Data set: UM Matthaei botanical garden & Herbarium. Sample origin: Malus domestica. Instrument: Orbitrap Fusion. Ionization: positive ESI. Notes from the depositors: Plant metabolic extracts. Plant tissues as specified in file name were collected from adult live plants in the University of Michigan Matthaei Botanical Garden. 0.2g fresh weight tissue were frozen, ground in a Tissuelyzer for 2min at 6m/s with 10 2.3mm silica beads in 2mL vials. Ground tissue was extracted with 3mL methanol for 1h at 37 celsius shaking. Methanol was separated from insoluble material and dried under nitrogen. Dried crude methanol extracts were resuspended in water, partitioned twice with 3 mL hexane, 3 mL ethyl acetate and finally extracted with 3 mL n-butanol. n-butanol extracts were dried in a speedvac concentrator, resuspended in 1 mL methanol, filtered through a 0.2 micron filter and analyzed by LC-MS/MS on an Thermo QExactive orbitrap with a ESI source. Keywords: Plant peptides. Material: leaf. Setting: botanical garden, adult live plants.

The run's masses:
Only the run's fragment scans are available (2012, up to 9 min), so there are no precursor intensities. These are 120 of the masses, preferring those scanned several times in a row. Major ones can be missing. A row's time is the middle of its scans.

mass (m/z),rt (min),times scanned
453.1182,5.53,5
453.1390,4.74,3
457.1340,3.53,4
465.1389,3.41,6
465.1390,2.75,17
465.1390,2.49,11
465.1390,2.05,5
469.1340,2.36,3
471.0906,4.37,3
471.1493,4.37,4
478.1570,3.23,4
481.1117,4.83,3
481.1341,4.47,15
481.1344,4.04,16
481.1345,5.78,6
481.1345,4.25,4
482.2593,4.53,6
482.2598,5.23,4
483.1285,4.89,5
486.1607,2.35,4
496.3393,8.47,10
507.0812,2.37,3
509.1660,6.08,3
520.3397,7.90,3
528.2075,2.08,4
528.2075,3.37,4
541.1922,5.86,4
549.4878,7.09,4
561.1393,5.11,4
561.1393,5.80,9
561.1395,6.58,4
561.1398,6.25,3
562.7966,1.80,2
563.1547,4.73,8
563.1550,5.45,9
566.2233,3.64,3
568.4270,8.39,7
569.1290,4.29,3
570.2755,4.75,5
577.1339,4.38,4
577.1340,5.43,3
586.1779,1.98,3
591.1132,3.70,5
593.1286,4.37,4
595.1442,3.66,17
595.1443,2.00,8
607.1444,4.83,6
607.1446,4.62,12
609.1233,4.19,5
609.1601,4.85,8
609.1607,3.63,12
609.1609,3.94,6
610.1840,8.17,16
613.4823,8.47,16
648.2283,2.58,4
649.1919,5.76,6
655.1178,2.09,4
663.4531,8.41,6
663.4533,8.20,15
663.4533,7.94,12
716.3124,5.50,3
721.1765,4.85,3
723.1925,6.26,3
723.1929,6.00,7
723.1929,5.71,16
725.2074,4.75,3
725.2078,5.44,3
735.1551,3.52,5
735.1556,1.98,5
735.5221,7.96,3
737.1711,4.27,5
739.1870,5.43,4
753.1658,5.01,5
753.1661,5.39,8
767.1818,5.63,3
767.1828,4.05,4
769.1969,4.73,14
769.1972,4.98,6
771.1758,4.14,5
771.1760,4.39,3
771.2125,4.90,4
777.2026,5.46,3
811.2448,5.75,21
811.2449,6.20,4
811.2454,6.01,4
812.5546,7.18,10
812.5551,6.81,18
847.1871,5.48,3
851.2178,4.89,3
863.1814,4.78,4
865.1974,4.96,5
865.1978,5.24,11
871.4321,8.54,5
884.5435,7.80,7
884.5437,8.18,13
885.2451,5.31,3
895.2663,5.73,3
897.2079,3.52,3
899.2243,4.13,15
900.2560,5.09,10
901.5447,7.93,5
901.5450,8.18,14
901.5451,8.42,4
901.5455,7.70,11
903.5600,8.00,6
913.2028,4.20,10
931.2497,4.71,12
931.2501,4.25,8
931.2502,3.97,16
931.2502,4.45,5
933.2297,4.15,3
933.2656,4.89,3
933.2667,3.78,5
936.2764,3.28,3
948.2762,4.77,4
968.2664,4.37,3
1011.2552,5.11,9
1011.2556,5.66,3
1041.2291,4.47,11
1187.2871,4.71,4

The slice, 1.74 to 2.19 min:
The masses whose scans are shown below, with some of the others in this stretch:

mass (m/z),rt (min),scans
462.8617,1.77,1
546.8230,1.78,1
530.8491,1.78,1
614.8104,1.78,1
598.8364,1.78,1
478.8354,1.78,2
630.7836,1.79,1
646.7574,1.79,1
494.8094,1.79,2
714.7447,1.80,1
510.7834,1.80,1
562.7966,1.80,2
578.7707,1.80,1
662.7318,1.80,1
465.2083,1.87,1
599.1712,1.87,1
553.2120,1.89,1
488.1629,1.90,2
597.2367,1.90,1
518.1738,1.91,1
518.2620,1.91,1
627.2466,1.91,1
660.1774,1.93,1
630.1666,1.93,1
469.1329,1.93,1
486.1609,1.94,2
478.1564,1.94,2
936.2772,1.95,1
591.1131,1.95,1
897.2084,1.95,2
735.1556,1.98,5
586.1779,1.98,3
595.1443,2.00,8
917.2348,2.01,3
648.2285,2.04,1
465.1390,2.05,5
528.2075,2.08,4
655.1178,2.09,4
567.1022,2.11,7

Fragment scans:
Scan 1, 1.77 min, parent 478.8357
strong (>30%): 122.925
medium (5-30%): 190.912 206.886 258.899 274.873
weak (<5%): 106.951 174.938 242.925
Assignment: Reads as inorganic or metal-containing ion. Estimated probability 0.80.

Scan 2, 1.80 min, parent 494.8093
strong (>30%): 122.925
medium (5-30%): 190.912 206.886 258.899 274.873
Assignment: Reads as inorganic or metal-containing ion. Estimated probability 0.80.

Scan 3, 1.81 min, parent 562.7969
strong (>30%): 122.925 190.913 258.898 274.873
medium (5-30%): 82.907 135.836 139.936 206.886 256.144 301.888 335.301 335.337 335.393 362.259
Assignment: Reads as inorganic or metal-containing ion. Estimated probability 0.80.

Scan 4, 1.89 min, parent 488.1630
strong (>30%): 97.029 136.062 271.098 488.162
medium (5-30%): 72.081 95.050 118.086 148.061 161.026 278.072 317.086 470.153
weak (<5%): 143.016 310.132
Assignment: Neutral losses: H2O to 470.153. Fragments with one fitting formula: 118.086 C5H12NO2+, 97.029 C5H5O2+, 95.050 C6H7O+, 72.081 C4H10N+. No confident formula. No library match.

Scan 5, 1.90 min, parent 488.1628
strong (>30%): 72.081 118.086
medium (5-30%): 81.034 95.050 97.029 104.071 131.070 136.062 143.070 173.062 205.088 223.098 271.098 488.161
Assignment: Fragments with one fitting formula: 118.086 C5H12NO2+, 104.071 C4H10NO2+, 97.029 C5H5O2+, 95.050 C6H7O+, 81.034 C5H5O+, 72.081 C4H10N+. No confident formula. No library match.

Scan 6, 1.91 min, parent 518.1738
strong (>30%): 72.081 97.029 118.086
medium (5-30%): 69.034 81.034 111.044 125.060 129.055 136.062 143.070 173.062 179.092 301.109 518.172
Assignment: Fragments with one fitting formula: 129.055 C6H9O3+, 125.060 C7H9O2+, 118.086 C5H12NO2+, 111.044 C6H7O2+, 97.029 C5H5O2+, 81.034 C5H5O+, 72.081 C4H10N+, 69.034 C4H5O+. No confident formula. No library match.

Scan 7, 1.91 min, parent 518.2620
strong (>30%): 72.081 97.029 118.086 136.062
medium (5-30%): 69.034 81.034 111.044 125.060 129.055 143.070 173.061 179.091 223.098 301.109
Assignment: Fragments with one fitting formula: 136.062 C5H6N5+, 129.055 C6H9O3+, 118.086 C5H12NO2+, 97.029 C5H5O2+, 81.034 C5H5O+, 72.081 C4H10N+, 69.034 C4H5O+. Commonly read as 136.062 (protonated adenine), though other structures fit. No confident formula. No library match.

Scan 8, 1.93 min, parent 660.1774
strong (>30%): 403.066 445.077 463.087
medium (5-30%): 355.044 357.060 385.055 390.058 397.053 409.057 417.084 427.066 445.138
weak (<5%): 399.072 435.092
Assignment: Ion C27H34NO18+, likely [M+NH4]+ of C27H30O18; structure open. Some main peaks are unassigned, so the spectrum may be mixed.

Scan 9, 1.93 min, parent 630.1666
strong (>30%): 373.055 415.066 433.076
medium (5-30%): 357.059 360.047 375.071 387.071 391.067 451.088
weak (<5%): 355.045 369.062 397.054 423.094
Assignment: Ion C26H32NO17+, likely [M+NH4]+ of C26H28O17; structure open. Estimated probability 0.81.
Peaks: m/z 451.088 C20H19O12+ loss of C6H13NO5; m/z 433.076 C20H17O11+ loss of C6H15NO6; m/z 423.094 C19H19O11+; m/z 391.067 C18H15O10+; m/z 387.071 C19H15O9+; m/z 375.071 C18H15O9+; m/z 373.055 C18H13O9+

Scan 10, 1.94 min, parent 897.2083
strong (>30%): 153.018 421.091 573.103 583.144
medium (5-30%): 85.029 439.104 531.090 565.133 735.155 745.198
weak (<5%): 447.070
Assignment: Ion C42H41O22+, likely [M+H]+ of C42H40O22; structure open. Estimated probability 0.85. Class: Flavonoids.
Peaks: m/z 745.198 C35H37O18+ loss of C7H4O4; m/z 735.155 C36H31O17+ loss of C6H10O5; m/z 583.144 C29H27O13+; m/z 573.103 C30H21O12+; m/z 565.133 C29H25O12+; m/z 531.090 C28H19O11+; m/z 447.070 C24H15O9+; m/z 439.104 C23H19O9+; m/z 421.091 C23H17O8+; m/z 153.018 C7H5O4+; m/z 85.029 C4H5O2+

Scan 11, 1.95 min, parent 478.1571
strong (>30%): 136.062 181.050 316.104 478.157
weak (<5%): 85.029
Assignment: Ion formula probably C19H28NO13+. May be an in-source fragment. Estimated probability 0.62.
Peaks: m/z 478.157 precursor; m/z 316.104 C13H18NO8+ loss of C6H10O5; m/z 181.050 C9H9O4+; m/z 85.029 C4H5O2+

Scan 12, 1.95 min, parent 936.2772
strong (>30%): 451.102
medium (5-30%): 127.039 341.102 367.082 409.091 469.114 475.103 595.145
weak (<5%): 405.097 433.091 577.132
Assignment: Ion formula probably C42H50NO23+. Another ion of the same compound would help confirm this. Estimated probability 0.76.
Peaks: m/z 595.145 C30H27O13+; m/z 475.103 C26H19O9+; m/z 469.114 C24H21O10+; m/z 451.102 C24H19O9+; m/z 433.091 C24H17O8+; m/z 409.091 C22H17O8+; m/z 367.082 C20H15O7+; m/z 341.102 C19H17O6+; m/z 127.039 C6H7O3+

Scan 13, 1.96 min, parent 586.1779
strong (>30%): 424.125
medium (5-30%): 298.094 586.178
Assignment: Ion formula probably C23H33NNaO15+. Another ion of the same compound would help confirm this. Estimated probability 0.53.
Peaks: m/z 586.178 precursor; m/z 424.125 C19H22NO10+; m/z 298.094 C13H16NO7+

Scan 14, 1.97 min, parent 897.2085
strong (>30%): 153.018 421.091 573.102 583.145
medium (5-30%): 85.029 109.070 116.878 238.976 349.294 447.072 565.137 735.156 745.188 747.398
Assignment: Ion C42H41O22+, likely [M+H]+ of C42H40O22; structure open. Estimated probability 0.84. Class: Flavonoids.
Peaks: m/z 735.156 C36H31O17+ loss of C6H10O5; m/z 583.145 C29H27O13+; m/z 573.102 C30H21O12+; m/z 565.137 C29H25O12+; m/z 447.072 C24H15O9+; m/z 421.091 C23H17O8+; m/z 153.018 C7H5O4+; m/z 85.029 C4H5O2+

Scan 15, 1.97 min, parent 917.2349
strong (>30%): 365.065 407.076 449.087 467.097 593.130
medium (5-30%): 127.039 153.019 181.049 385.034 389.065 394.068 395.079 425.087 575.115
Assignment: Ion C42H45O23+, likely [M+H]+ of C42H44O23; structure open. Estimated probability 0.76.
Peaks: m/z 593.130 C30H25O13+; m/z 467.097 C24H19O10+; m/z 449.087 C24H17O9+; m/z 425.087 C22H17O9+; m/z 407.076 C22H15O8+; m/z 389.065 C22H13O7+; m/z 365.065 C20H13O7+; m/z 181.049 C9H9O4+; m/z 153.019 C7H5O4+; m/z 127.039 C6H7O3+

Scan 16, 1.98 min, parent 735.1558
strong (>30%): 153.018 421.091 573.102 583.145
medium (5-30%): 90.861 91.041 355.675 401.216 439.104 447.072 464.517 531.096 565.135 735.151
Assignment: Ion C36H31O17+, likely [M+H]+ of C36H30O17; structure open. Estimated probability 0.90. Class: Flavonoids.
Peaks: m/z 735.151 precursor; m/z 583.145 C29H27O13+ loss of C7H4O4; m/z 573.102 C30H21O12+ loss of C6H10O5; m/z 565.135 C29H25O12+ loss of C7H6O5; m/z 531.096 C21H23O16+; m/z 447.072 C24H15O9+; m/z 439.104 C23H19O9+; m/z 421.091 C23H17O8+; m/z 153.018 C7H5O4+

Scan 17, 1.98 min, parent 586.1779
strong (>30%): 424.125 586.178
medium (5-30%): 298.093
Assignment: Neutral losses: C6H10O5 to 424.125. Tentative formulas, best first: C25H32NO15+ 0.88. If C25H32NO15+: peaks explained: 424.125 C19H22NO10+, 298.093 C13H16NO7+. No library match.

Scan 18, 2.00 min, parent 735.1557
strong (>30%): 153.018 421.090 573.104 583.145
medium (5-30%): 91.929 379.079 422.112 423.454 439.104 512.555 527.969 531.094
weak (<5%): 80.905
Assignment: Ion C36H31O17+, likely [M+H]+ of C36H30O17; structure open. Estimated probability 0.90. Class: Flavonoids.
Peaks: m/z 583.145 C29H27O13+ loss of C7H4O4; m/z 573.104 C30H21O12+ loss of C6H10O5; m/z 531.094 C28H19O11+; m/z 439.104 C23H19O9+; m/z 421.090 C23H17O8+; m/z 153.018 C7H5O4+

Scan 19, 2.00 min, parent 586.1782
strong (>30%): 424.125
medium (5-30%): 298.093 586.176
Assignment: Neutral losses: C6H10O5 to 424.125. Tentative formulas, best first: C25H32NO15+ 0.42. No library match.

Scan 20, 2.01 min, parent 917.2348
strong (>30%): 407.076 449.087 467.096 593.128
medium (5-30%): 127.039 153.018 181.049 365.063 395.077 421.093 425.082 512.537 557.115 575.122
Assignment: Ion C42H45O23+, likely [M+H]+ of C42H44O23; structure open. Estimated probability 0.75.
Peaks: m/z 593.128 C30H25O13+; m/z 557.115 C23H25O16+; m/z 467.096 C24H19O10+; m/z 449.087 C24H17O9+; m/z 421.093 C23H17O8+; m/z 407.076 C22H15O8+; m/z 395.077 C21H15O8+; m/z 181.049 C9H9O4+; m/z 153.018 C7H5O4+; m/z 127.039 C6H7O3+

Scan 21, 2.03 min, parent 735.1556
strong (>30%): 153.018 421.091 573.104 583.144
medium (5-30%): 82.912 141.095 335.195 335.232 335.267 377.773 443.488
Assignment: Ion C36H31O17+, likely [M+H]+ of C36H30O17; structure open. Estimated probability 0.88. Class: Flavonoids.
Peaks: m/z 583.144 C29H27O13+ loss of C7H4O4; m/z 573.104 C30H21O12+ loss of C6H10O5; m/z 421.091 C23H17O8+; m/z 153.018 C7H5O4+

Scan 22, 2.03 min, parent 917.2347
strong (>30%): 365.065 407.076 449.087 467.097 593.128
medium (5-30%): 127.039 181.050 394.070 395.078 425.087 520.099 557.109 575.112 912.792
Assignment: Ion C42H45O23+, likely [M+H]+ of C42H44O23; structure open. Estimated probability 0.76.
Peaks: m/z 593.128 C30H25O13+; m/z 575.112 C19H27O20+; m/z 557.109 C30H21O11+; m/z 467.097 C24H19O10+; m/z 449.087 C24H17O9+; m/z 425.087 C22H17O9+; m/z 407.076 C22H15O8+; m/z 395.078 C21H15O8+; m/z 365.065 C20H13O7+; m/z 181.050 C9H9O4+; m/z 127.039 C6H7O3+

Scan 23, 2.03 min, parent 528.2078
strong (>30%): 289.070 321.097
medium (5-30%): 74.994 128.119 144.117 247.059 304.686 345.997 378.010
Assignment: Ion C24H34NO12+, likely [M+NH4]+ of C24H30O12; structure open. Estimated probability 0.82.
Peaks: m/z 321.097 C16H17O7+; m/z 289.070 C15H13O6+

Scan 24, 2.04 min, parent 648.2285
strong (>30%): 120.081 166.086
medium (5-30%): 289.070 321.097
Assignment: Tentative formulas, best first: C31H38NO14+ 0.80. If C31H38NO14+: fragments: 321.097 C16H17O7+, 289.070 C15H13O6+, 166.086 C9H12NO2+. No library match.

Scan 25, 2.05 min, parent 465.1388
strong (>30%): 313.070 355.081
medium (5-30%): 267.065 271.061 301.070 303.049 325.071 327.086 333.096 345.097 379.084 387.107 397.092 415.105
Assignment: Ion C22H25O11+, likely [M+H]+ of C22H24O11; structure open. Estimated probability 0.86.
Peaks: m/z 415.105 C21H19O9+; m/z 397.092 C21H17O8+; m/z 387.107 C20H19O8+ loss of C2H6O3; m/z 355.081 C19H15O7+; m/z 345.097 C18H17O7+ loss of C4H8O4; m/z 333.096 C17H17O7+ loss of C5H8O4; m/z 327.086 C18H15O6+ loss of C4H10O5; m/z 313.070 C17H13O6+ loss of C5H12O5; m/z 303.049 C15H11O7+ loss of C7H14O4; m/z 301.070 C16H13O6+ loss of C6H12O5; m/z 271.061 C15H11O5+ loss of C7H14O6; m/z 267.065 C16H11O4+ loss of C6H14O7

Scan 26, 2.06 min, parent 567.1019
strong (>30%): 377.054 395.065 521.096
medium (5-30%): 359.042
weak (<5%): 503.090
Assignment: Neutral losses: CH2O2 to 521.096. Tentative formulas, best first: C22H23N4O12S+ 0.20; C30H19N2O10+ 0.19. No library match.

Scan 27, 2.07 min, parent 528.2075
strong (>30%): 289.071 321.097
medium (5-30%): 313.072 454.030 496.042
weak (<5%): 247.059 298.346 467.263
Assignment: Ion C24H34NO12+, likely [M+NH4]+ of C24H30O12; structure open. Estimated probability 0.86.
Peaks: m/z 321.097 C16H17O7+; m/z 289.071 C15H13O6+; m/z 247.059 C13H11O5+

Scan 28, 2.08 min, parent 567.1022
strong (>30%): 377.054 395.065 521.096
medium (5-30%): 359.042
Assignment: Neutral losses: CH2O2 to 521.096. Tentative formulas, best first: C22H23N4O12S+ 0.17; C30H19N2O10+ 0.09. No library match.

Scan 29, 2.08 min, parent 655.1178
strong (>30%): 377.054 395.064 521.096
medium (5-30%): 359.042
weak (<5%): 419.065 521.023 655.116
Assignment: No confident formula. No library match.

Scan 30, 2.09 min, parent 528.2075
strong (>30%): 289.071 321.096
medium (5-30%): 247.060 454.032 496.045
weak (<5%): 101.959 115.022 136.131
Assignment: Ion C24H34NO12+, likely [M+NH4]+ of C24H30O12; structure open. Estimated probability 0.86.
Peaks: m/z 321.096 C16H17O7+; m/z 289.071 C15H13O6+; m/z 247.060 C13H11O5+

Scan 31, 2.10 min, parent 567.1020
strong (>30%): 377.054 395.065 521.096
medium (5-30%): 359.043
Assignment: Neutral losses: CH2O2 to 521.096. Tentative formulas, best first: C21H29O14P2+ 0.29; C30H19N2O10+ 0.17. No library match.

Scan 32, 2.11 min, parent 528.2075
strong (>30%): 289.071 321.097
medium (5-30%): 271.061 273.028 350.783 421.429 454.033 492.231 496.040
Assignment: Ion C24H34NO12+, likely [M+NH4]+ of C24H30O12; structure open. Estimated probability 0.85.
Peaks: m/z 321.097 C16H17O7+; m/z 289.071 C15H13O6+; m/z 271.061 C15H11O5+

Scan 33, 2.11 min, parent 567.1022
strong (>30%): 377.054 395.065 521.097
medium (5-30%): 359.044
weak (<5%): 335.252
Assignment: Neutral losses: CH2O2 to 521.097. Tentative formulas, best first: C30H19N2O10+ 0.17. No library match.

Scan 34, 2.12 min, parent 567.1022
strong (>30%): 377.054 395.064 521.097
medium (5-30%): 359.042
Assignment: Neutral losses: CH2O2 to 521.097. Tentative formulas, best first: C22H23N4O12S+ 0.18; C24H24ClN2O12+ 0.08. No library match.

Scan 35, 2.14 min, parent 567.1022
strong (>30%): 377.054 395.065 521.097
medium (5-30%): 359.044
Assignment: Neutral losses: CH2O2 to 521.097. Tentative formulas, best first: C21H27O16S+ 0.72; C22H23N4O12S+ 0.13; C24H24ClN2O12+ 0.09. If C21H27O16S+: assigned product ions: 521.097 C20H25O14S+, 395.065 C14H19O11S+, 377.054 C14H17O10S+, 359.044 C14H15O9S+. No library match.

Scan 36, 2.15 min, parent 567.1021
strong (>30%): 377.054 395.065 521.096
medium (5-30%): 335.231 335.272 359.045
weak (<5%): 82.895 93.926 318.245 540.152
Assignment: Neutral losses: CH2O2 to 521.096. Tentative formulas, best first: C22H23N4O12S+ 0.25; C27H25ClNaO10+ 0.12; C30H19N2O10+ 0.11. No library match.

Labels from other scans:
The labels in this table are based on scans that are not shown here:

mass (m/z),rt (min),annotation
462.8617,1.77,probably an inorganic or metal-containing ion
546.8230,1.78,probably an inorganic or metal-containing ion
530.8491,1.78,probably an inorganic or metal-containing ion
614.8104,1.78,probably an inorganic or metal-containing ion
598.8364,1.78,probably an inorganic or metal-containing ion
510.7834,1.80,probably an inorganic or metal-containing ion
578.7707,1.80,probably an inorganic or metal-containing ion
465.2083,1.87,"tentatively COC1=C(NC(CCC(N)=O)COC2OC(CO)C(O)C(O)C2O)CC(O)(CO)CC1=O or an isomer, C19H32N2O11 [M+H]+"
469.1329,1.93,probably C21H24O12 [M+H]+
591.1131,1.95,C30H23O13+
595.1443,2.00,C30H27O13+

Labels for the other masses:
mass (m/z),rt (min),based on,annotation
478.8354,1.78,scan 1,probably an inorganic or metal-containing ion
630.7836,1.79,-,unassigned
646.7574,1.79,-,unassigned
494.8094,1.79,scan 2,probably an inorganic or metal-containing ion
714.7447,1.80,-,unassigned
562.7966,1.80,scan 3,probably an inorganic or metal-containing ion
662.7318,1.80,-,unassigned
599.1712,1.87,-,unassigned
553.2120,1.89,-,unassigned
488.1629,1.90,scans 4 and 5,unassigned
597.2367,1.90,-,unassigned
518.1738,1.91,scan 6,unassigned
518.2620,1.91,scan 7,unassigned
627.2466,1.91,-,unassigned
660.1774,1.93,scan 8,probably C27H30O18 [M+NH4]+ (the spectrum may be mixed)
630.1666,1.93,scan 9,probably C26H28O17 [M+NH4]+
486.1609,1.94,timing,probably [M+NH4]+ of the molecule that gives 469.1329 (C21H24O12)
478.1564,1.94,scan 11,tentatively C19H28NO13+
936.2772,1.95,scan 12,tentatively C42H50NO23+
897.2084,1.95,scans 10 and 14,probably C42H40O22 [M+H]+
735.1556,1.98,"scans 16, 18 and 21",probably C36H30O17 [M+H]+
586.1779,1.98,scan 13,tentatively C23H33NNaO15+
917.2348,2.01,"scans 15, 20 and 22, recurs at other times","probably C42H44O23 [M+H]+ (perhaps background, or a peak's tail)"
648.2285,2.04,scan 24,unassigned
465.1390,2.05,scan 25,probably C22H24O11 [M+H]+
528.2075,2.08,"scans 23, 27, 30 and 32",probably C24H30O12 [M+NH4]+
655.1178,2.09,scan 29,unassigned
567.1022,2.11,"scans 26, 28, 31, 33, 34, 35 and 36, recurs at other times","unassigned (perhaps background, or a peak's tail)"

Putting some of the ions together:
- At 1.93 min, 2 masses probably come from one molecule, C21H24O12: 469.1329 [M+H]+ and 486.1609 [M+NH4]+.